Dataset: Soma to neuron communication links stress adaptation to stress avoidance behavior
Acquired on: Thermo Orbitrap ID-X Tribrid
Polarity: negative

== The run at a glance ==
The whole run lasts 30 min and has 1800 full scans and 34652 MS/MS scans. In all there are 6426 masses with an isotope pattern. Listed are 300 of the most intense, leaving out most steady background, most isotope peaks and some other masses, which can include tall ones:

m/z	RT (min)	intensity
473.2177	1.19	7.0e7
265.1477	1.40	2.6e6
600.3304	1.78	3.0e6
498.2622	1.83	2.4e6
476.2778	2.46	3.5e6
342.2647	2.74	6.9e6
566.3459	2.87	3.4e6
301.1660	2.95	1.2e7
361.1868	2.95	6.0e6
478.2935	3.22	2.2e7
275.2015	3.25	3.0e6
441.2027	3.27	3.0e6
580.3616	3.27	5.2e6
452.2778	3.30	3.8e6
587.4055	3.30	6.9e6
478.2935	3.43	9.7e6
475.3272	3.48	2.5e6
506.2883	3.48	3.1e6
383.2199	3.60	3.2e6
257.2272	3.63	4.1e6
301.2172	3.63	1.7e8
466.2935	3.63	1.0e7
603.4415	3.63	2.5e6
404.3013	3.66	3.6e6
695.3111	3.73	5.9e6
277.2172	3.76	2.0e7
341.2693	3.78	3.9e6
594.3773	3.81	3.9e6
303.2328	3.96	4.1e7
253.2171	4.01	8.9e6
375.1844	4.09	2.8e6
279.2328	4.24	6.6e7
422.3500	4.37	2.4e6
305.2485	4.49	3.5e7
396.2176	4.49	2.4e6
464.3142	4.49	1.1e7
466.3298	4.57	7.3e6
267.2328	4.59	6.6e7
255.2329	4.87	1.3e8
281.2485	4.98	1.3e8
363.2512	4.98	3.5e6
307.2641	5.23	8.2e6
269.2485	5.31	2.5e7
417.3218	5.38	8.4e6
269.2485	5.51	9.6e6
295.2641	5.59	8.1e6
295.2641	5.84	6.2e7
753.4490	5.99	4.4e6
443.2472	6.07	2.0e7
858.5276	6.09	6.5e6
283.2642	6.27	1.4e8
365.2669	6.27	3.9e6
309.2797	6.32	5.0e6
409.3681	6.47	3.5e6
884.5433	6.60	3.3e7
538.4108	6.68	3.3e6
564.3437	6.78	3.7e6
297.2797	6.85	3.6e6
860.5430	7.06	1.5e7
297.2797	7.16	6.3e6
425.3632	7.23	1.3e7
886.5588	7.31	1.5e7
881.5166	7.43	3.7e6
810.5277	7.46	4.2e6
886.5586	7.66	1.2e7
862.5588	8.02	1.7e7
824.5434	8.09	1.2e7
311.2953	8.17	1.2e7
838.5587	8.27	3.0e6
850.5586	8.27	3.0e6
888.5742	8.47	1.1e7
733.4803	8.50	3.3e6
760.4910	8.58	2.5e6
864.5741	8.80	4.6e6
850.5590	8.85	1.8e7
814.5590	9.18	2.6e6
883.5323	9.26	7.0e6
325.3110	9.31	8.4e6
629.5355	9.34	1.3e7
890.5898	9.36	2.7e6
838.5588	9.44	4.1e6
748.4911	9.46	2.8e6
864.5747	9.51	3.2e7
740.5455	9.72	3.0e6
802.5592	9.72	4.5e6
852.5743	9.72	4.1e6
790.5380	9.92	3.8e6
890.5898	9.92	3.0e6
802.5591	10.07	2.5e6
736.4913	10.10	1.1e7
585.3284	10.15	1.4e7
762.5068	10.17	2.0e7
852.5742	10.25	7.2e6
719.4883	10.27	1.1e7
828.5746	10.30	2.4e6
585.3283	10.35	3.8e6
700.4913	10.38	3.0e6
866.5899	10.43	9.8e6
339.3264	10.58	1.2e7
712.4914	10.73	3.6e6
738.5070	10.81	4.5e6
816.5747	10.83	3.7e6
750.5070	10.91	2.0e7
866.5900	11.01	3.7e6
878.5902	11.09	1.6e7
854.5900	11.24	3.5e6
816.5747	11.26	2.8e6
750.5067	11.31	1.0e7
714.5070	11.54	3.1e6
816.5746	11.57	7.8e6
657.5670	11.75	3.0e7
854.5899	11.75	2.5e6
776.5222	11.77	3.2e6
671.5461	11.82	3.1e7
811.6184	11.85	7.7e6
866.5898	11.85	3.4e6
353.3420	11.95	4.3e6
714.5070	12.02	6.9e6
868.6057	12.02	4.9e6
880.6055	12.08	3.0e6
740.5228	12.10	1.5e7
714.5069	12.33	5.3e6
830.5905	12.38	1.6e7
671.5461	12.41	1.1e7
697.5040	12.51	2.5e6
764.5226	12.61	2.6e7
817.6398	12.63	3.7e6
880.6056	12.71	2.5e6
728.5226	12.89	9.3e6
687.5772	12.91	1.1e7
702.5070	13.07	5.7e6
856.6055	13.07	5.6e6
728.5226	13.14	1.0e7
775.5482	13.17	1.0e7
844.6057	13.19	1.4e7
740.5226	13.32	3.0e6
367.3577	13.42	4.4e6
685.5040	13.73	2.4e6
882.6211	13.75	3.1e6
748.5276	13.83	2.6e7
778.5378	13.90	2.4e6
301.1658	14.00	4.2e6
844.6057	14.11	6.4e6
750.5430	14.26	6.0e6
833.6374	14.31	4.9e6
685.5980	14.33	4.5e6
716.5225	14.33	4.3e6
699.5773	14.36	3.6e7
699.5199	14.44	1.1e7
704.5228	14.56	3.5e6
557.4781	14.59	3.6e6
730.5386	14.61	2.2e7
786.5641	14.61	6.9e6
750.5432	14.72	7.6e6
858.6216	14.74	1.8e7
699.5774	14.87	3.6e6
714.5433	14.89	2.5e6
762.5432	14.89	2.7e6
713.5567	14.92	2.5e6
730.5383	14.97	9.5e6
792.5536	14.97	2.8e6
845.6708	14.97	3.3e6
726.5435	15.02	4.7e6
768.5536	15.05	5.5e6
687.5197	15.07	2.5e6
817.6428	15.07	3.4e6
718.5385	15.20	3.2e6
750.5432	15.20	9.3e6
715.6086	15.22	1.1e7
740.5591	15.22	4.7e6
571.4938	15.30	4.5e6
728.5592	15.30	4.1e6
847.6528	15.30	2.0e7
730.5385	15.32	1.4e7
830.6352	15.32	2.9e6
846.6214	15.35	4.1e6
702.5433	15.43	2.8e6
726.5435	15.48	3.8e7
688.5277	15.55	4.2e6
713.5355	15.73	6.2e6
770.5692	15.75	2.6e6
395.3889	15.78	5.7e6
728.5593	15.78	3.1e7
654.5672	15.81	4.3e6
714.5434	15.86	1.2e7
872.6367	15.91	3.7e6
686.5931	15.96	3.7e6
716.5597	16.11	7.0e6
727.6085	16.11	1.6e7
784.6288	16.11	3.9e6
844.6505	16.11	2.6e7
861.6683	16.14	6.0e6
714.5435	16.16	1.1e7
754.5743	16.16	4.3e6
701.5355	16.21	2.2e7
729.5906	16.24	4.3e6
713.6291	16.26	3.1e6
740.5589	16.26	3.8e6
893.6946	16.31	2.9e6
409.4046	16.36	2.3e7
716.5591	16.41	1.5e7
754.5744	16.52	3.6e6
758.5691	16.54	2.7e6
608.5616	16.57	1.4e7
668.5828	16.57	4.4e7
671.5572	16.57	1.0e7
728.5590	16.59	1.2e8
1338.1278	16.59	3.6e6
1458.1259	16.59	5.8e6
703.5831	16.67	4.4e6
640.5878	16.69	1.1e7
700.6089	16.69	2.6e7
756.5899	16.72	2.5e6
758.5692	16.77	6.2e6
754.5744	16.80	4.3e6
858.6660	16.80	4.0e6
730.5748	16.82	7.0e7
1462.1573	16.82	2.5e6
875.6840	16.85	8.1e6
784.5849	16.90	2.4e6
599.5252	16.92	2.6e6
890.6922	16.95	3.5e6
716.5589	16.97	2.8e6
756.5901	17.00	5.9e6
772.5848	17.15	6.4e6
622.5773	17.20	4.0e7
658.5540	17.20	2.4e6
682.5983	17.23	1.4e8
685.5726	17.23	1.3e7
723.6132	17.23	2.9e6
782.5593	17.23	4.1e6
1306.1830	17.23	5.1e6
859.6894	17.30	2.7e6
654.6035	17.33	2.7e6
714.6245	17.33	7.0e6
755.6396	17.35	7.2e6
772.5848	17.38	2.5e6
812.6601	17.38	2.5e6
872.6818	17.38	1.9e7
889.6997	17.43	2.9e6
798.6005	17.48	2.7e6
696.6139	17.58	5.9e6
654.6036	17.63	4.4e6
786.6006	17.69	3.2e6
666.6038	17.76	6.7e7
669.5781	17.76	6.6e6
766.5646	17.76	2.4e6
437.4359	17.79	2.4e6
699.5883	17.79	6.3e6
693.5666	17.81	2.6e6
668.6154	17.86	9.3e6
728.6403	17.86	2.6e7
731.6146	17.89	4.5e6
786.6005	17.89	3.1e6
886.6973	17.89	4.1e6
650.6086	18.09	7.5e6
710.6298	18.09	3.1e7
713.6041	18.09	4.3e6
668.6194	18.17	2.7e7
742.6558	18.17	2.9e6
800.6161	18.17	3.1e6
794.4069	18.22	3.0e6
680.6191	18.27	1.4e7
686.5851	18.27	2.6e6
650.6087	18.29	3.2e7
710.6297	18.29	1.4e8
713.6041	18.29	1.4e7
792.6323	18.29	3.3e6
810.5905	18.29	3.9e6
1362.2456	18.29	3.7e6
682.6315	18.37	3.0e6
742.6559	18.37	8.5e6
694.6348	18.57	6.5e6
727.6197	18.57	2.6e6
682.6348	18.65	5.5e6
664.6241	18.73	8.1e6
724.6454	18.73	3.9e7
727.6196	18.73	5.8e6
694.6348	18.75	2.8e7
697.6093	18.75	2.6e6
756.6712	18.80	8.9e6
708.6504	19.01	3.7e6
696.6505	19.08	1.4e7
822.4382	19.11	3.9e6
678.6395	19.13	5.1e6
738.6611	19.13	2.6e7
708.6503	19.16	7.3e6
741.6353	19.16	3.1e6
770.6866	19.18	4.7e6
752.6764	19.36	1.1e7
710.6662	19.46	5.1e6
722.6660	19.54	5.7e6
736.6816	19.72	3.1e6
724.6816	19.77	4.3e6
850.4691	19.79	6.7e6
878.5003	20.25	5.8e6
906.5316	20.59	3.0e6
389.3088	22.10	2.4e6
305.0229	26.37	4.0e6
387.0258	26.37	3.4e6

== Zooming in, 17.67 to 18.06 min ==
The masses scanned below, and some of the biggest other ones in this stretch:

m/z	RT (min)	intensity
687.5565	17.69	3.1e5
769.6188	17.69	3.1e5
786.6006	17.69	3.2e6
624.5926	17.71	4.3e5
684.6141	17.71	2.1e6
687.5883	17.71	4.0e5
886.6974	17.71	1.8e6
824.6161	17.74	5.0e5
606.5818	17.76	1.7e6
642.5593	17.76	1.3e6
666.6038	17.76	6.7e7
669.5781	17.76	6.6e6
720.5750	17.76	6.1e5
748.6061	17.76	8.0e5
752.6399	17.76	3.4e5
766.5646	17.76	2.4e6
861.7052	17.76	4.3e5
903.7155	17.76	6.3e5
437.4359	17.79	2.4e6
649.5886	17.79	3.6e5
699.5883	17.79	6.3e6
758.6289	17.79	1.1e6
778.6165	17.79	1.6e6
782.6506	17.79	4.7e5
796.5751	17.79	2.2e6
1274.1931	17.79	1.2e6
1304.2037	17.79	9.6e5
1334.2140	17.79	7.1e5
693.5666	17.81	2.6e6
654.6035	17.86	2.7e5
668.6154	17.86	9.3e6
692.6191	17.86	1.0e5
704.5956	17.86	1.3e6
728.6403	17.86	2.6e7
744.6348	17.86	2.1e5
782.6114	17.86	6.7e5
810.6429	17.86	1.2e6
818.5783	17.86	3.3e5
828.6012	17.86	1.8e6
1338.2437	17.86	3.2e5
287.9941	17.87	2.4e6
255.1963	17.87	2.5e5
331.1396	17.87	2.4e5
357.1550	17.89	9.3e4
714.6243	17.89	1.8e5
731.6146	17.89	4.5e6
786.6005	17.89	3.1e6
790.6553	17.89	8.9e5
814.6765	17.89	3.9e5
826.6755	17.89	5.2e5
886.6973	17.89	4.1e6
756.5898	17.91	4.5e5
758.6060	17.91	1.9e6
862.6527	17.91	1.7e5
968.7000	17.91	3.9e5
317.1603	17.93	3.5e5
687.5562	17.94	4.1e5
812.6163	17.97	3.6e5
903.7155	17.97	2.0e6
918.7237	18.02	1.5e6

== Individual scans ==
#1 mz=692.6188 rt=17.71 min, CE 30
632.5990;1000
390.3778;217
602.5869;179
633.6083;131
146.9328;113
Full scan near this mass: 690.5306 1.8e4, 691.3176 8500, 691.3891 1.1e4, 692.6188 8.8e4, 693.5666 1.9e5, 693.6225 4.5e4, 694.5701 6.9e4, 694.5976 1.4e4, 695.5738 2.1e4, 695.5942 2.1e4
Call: Composition C43H82NO5-; not identified further. (p = 0.99).
Annotated peaks: 632.5990: C41H78NO3- (loss of C2H4O2) | 602.5869: C40H76NO2- (loss of C3H6O3)

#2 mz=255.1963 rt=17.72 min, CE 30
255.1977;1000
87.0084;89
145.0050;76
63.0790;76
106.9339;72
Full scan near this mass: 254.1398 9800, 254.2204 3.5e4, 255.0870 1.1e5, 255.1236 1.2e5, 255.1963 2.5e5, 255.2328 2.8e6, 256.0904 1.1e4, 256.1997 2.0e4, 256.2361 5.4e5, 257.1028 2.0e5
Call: Ion formula probably C15H27O3-. The spectrum may be mixed.

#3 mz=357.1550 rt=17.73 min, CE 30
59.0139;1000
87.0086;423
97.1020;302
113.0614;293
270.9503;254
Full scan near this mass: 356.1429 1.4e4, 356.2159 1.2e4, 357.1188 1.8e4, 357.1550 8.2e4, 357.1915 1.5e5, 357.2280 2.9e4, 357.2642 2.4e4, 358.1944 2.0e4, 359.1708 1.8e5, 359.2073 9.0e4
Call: Ion formula probably C17H25O8-. (p = 0.90) The spectrum may be mixed.
Annotated peaks: 113.0614: C6H9O2- | 97.1020: C7H13- | 87.0086: C3H3O3- | 59.0139: C2H3O2-

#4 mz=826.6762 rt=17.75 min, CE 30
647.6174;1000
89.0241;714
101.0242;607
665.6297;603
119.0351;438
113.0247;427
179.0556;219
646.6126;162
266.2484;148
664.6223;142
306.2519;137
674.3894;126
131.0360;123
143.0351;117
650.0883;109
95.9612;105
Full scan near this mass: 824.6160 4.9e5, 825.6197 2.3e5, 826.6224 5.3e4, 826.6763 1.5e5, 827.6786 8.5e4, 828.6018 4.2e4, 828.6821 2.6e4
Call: Ion formula probably C48H92NO9-. Another ion of the same compound would help confirm this. (p = 0.75).
Annotated peaks: 646.6126: C42H80NO3- (loss of C6H12O6) | 266.2484: C17H32NO- | 179.0556: C6H11O6- | 143.0351: C6H7O4- | 119.0351: C4H7O4- | 113.0247: C5H5O3- | 101.0242: C4H5O3- | 89.0241: C3H5O3-

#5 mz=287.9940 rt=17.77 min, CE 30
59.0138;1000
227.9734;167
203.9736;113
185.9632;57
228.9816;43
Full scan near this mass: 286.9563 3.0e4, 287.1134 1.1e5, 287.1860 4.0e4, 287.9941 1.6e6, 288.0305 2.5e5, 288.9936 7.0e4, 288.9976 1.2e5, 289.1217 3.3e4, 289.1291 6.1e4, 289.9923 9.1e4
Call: Losses from the precursor: C2H4O2 to 227.9734. Tentative formulas, best first: C6H11NO8PS- 0.20. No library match.

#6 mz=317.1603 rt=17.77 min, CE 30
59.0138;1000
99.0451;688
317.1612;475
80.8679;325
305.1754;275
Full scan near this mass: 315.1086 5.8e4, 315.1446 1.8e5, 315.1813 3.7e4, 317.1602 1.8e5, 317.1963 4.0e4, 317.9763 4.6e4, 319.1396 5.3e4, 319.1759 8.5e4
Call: Ion formula probably C15H25O7-. (p = 0.70).
Annotated peaks: 317.1612: C15H25O7- precursor | 99.0451: C5H7O2- | 59.0138: C2H3O2-

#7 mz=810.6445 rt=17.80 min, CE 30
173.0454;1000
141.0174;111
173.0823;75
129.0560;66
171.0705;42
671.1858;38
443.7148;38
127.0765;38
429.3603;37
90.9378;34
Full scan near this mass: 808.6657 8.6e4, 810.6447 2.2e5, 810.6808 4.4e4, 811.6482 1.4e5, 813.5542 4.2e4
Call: Formula: undetermined. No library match.

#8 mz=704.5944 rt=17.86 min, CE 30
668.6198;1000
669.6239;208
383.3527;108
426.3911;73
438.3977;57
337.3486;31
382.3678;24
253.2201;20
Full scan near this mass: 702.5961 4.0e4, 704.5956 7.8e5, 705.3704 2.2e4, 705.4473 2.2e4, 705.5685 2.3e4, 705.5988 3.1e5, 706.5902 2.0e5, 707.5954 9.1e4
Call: Lipid Cer 41:0;O4 (C41H83NO5, [M+Cl]-); chains and positions are not fixed. (p = 0.98).
Annotated peaks: 668.6198: C41H82NO5- (loss of HCl) | 383.3527: C24H47O3-

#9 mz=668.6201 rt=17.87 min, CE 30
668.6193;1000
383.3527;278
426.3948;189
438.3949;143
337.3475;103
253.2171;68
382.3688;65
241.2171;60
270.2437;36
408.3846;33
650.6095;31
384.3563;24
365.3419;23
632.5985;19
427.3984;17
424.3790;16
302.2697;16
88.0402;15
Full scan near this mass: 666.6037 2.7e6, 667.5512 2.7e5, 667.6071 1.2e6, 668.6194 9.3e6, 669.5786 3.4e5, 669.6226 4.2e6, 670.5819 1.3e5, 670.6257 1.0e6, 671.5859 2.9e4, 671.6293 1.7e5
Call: Lipid Cer 41:0;O4 (C41H83NO5, [M-H]-); chains and positions are not fixed. (p = 0.92).
Annotated peaks: 668.6193: C41H82NO5- precursor | 650.6095: C41H80NO4- (loss of H2O) | 632.5985: C41H78NO3- (loss of 2 H2O) | 438.3949: C27H52NO3- | 426.3948: C26H52NO3- | 424.3790: C26H50NO3- | 408.3846: C26H50NO2- | 383.3527: C24H47O3- | 382.3688: C24H48NO2- | 365.3419: C24H45O2- | 337.3475: C23H45O- | 302.2697: C17H36NO3- | 270.2437: C16H32NO2- | 253.2171: C16H29O2- | 241.2171: C15H29O2- | 88.0402: C3H6NO2-

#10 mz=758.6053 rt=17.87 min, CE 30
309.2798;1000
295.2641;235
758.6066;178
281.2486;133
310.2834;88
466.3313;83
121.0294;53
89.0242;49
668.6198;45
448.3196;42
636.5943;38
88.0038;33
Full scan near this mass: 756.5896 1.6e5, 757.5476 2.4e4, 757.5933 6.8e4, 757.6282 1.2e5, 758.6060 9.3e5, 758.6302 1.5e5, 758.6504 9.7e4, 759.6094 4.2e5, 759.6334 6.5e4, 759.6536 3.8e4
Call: Composition C43H85NO7P-; not identified further. (p = 0.94). Class: Glycerophospholipids.
Annotated peaks: 758.6066: C43H85NO7P- precursor | 466.3313: C23H49NO6P- | 448.3196: C23H47NO5P- | 309.2798: C20H37O2- | 295.2641: C19H35O2- | 281.2486: C18H33O2- | 121.0294: C7H5O2- | 89.0242: C3H5O3-

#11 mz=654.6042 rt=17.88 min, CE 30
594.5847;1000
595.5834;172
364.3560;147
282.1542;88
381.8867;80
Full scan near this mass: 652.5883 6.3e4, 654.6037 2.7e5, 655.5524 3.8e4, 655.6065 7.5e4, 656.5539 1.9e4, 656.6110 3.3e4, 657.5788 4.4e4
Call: Composition C40H80NO5-; not identified further. A better scan would help confirm this.

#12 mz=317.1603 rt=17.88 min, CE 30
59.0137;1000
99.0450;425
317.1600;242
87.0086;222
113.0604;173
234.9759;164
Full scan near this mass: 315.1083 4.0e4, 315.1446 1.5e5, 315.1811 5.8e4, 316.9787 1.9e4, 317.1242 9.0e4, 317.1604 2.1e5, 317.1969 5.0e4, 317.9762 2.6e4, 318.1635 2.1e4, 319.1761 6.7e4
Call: Ion formula probably C15H25O7-. (p = 0.50).
Annotated peaks: 317.1600: C15H25O7- precursor | 113.0604: C6H9O2- | 99.0450: C5H7O2- | 87.0086: C3H3O3- | 59.0137: C2H3O2-

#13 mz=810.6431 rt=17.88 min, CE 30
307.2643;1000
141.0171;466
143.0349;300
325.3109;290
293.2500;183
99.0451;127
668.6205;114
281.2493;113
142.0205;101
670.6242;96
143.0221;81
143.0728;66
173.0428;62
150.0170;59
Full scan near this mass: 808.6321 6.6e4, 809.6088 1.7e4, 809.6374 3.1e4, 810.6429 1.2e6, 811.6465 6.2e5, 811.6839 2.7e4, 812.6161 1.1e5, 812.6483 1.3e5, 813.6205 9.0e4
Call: Formula: undetermined. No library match.

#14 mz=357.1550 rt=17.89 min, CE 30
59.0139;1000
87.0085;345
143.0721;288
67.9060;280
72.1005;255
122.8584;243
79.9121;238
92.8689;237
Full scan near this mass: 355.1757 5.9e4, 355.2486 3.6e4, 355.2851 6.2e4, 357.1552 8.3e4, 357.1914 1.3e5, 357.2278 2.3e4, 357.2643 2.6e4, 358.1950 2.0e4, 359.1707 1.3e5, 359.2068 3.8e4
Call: Composition C17H25O8-; not identified further. A better scan would help confirm this. (p = 0.95) The spectrum may be mixed.
Annotated peaks: 143.0721: C7H11O3- | 87.0085: C3H3O3- | 59.0139: C2H3O2-

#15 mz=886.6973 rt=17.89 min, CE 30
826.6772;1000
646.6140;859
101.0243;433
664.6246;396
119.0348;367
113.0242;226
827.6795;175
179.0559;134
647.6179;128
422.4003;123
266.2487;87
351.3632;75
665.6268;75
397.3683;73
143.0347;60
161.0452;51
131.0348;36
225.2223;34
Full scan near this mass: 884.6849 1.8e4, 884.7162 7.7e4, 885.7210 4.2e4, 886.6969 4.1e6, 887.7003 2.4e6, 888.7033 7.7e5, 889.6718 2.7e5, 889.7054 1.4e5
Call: Likely formula C48H93NO9 ([M+CH3COO]-, ion C50H96NO11-). (p = 0.98). Class: Sphingolipids.
Annotated peaks: 826.6772: C48H92NO9- (loss of C2H4O2) | 664.6246: C42H82NO4- | 646.6140: C42H80NO3- | 422.4003: C27H52NO2- | 397.3683: C25H49O3- | 351.3632: C24H47O- | 266.2487: C17H32NO- | 179.0559: C6H11O6- | 161.0452: C6H9O5- | 143.0347: C6H7O4- | 119.0348: C4H7O4- | 113.0242: C5H5O3- | 101.0243: C4H5O3-

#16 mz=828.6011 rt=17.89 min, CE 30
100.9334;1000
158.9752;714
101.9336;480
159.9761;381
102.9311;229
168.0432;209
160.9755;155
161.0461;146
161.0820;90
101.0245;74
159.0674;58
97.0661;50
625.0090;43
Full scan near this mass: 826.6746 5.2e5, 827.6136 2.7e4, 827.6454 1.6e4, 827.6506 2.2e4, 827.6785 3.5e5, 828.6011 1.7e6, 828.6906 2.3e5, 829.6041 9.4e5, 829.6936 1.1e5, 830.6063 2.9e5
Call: Formula: undetermined. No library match.

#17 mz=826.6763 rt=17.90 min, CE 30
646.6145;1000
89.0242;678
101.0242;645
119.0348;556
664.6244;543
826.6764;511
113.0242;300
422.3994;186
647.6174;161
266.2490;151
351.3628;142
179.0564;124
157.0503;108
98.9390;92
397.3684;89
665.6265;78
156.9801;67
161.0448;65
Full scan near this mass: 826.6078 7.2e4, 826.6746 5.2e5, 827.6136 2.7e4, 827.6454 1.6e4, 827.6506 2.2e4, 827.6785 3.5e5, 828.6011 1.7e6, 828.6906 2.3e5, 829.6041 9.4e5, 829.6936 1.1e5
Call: Comes out with scan 15, and together they fit one molecule, C48H93NO9, as [M+CH3COO]- there and [M-H]- here. That would make the ion C48H92NO9-.
Annotated peaks: 826.6764: C48H92NO9- precursor | 664.6244: C42H82NO4- (loss of C6H10O5) | 646.6145: C42H80NO3- (loss of C6H12O6) | 422.3994: C27H52NO2- | 397.3684: C25H49O3- | 351.3628: C24H47O- | 266.2490: C17H32NO- | 179.0564: C6H11O6- | 161.0448: C6H9O5- | 157.0503: C7H9O4- | 119.0348: C4H7O4- | 113.0242: C5H5O3- | 101.0242: C4H5O3- | 89.0242: C3H5O3-

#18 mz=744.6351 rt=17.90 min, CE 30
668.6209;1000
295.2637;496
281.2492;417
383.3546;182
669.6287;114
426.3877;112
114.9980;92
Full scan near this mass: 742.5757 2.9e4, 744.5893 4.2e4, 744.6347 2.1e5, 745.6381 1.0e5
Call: Level 4: C43H86NO8-.
Annotated peaks: 668.6209: C41H82NO5- (loss of C2H4O3) | 383.3546: C27H45N-• | 295.2637: C19H35O2- | 281.2492: C18H33O2-

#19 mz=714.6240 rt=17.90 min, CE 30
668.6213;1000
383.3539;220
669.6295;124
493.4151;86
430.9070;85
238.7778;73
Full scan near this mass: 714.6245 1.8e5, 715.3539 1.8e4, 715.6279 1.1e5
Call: Comes out with scan 8, and the two masses fit one molecule, C41H83NO5, as [M+Cl]- there and [M+HCOO]- here. The ion is then C42H84NO7-.
Annotated peaks: 668.6213: C41H82NO5- (loss of CH2O2) | 383.3539: C24H47O3-

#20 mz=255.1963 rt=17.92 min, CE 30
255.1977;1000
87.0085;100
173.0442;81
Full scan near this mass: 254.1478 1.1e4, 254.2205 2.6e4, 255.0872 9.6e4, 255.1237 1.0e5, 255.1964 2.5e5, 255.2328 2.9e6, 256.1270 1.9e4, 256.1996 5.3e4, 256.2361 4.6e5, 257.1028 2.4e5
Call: Ion formula probably C15H27O3-. (p = 0.59) The spectrum may be mixed.
Annotated peaks: 255.1977: C15H27O3- precursor | 87.0085: C3H3O3- (loss of C12H24)

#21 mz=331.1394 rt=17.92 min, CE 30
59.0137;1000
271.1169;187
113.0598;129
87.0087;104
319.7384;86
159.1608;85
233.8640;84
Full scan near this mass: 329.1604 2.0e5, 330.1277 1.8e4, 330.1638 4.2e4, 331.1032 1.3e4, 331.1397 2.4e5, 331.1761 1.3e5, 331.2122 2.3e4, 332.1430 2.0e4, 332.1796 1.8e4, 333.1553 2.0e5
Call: Composition C15H23O8-; not identified further. A better scan would help confirm this. (p = 0.96).
Annotated peaks: 113.0598: C6H9O2- | 87.0087: C3H3O3- | 59.0137: C2H3O2-

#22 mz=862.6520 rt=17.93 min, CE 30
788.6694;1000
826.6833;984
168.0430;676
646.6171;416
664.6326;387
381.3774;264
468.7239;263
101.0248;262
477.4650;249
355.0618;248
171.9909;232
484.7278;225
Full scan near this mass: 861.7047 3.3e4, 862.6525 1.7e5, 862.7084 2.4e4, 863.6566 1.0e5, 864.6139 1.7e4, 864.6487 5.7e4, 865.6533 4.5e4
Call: Elutes with scan 15, and the two masses fit one molecule, C48H93NO9, as [M+CH3COO]- there and [M+Cl]- here. From this scan alone: Composition C47H93NO10P-; not identified further. A better scan would help confirm this.

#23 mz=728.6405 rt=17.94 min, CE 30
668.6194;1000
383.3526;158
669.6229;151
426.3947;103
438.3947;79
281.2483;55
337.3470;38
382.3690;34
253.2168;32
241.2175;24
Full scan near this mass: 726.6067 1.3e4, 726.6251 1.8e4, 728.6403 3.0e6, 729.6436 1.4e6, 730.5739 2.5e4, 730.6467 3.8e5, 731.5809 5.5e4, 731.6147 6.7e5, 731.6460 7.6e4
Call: Likely formula C41H83NO5 ([M+CH3COO]-, ion C43H86NO7-). (p = 0.99). Class: Sphingolipids.
Annotated peaks: 668.6194: C41H82NO5- (loss of C2H4O2) | 438.3947: C27H52NO3- | 426.3947: C26H52NO3- | 383.3526: C24H47O3- | 281.2483: C18H33O2-

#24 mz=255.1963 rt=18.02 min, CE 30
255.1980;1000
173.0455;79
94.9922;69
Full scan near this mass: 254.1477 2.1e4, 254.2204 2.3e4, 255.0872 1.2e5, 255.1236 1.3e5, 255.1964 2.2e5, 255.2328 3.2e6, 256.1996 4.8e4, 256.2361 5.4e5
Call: Ion formula probably C15H27O3-. A better scan would help confirm this. The spectrum may be mixed.

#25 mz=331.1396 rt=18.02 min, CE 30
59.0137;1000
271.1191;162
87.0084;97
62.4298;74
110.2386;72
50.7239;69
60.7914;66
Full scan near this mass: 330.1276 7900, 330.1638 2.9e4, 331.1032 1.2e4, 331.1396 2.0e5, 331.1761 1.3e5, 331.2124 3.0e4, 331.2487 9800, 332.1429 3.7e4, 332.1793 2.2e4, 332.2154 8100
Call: Composition C15H23O8-; not identified further. (p = 0.99).
Annotated peaks: 271.1191: C13H19O6- (loss of C2H4O2) | 87.0084: C3H3O3- | 59.0137: C2H3O2-

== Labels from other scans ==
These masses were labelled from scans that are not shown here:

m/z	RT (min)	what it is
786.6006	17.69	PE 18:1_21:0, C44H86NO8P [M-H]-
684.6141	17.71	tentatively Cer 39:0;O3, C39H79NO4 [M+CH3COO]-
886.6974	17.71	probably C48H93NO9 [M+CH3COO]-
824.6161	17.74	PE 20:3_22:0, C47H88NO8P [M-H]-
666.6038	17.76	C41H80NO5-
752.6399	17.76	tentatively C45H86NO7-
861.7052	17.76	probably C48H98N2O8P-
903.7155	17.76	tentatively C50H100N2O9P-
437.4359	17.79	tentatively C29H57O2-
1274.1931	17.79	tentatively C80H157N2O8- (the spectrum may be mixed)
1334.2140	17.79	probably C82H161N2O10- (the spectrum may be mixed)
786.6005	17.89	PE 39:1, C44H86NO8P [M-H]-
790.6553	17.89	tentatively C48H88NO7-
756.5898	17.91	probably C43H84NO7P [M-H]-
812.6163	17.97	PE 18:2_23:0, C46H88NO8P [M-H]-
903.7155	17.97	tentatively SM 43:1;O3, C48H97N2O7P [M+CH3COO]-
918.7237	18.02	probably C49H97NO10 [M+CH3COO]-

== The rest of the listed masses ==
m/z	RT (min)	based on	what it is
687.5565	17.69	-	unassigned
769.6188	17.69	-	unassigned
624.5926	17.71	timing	probably [M-H]- of the molecule that gives 684.6141 (tentatively Cer 39:0;O3)
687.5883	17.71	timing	probably [M+NO3]- of the molecule that gives 684.6141 (tentatively Cer 39:0;O3)
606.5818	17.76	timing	probably [M-H]- of the molecule that gives 666.6038 (C39H77NO3)
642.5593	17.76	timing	probably [M+Cl]- of the molecule that gives 666.6038 (C39H77NO3)
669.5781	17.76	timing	probably [M+NO3]- of the molecule that gives 666.6038 (C39H77NO3)
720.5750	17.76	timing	probably [M+CF3COO]- of the molecule that gives 666.6038 (C39H77NO3)
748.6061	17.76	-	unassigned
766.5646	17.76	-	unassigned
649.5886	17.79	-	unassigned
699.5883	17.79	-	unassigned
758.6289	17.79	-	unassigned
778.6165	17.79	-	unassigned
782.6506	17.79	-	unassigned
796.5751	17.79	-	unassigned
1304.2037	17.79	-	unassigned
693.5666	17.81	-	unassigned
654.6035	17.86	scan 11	probably C40H80NO5-
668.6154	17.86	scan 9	Cer 41:0;O4, C41H83NO5 [M-H]-
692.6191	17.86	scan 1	C43H82NO5-
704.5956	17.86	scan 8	Cer 41:0;O4, C41H83NO5 [M+Cl]-
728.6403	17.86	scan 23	probably C41H83NO5 [M+CH3COO]-
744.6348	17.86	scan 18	C43H86NO8-
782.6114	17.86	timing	probably [M+CF3COO]- of the molecule that gives 668.6154 (Cer 41:0;O4)
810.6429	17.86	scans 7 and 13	unassigned
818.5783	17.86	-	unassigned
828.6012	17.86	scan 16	unassigned
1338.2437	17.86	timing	probably [2M-H]- of the molecule that gives 704.5956 (Cer 41:0;O4)
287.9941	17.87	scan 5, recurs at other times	unassigned (perhaps background, or a peak's tail)
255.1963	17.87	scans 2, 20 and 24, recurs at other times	tentatively C15H27O3- (the spectrum may be mixed) (perhaps background, or a peak's tail)
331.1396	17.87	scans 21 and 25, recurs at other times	probably C15H23O8- (perhaps background, or a peak's tail)
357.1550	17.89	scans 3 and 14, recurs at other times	tentatively C17H25O8- (the spectrum may be mixed) (perhaps background, or a peak's tail)
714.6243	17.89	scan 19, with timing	probably [M+HCOO]- of the molecule that gives 704.5956 (Cer 41:0;O4)
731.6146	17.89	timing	probably [M+NO3]- of the molecule that gives 704.5956 (Cer 41:0;O4)
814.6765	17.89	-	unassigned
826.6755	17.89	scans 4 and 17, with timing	probably [M-H]- of the molecule that gives 886.6973 (C48H93NO9)
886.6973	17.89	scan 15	probably C48H93NO9 [M+CH3COO]-
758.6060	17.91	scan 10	C43H85NO7P-
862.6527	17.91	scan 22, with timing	probably C47H93NO10P-, though it may just be [M+Cl]- of the molecule that gives 886.6973 (C48H93NO9)
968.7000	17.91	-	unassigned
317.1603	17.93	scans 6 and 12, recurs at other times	tentatively C15H25O7- (perhaps background, or a peak's tail)
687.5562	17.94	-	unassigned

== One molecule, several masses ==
- At 17.71 min, 3 masses probably come from one molecule, tentatively Cer 39:0;O3 (C39H79NO4): 684.6141 [M+CH3COO]-, 624.5926 [M-H]- and 687.5883 [M+NO3]-.
- At 17.76 min, 5 masses probably come from one molecule, C39H77NO3: 666.6038 [M+CH3COO]-, 606.5818 [M-H]-, 642.5593 [M+Cl]-, 669.5781 [M+NO3]- and 720.5750 [M+CF3COO]-.
- At 17.86 min, 2 masses probably come from one molecule, Cer 41:0;O4 (C41H83NO5): 668.6154 [M-H]- and 782.6114 [M+CF3COO]-.
- At 17.86 min, 4 masses probably come from one molecule, Cer 41:0;O4 (C41H83NO5): 704.5956 [M+Cl]-, 714.6243 [M+HCOO]-, 731.6146 [M+NO3]- and 1338.2437 [2M-H]-.
- At 17.89 min, 2 masses probably come from one molecule, C48H93NO9: 886.6973 [M+CH3COO]- and 826.6755 [M-H]-.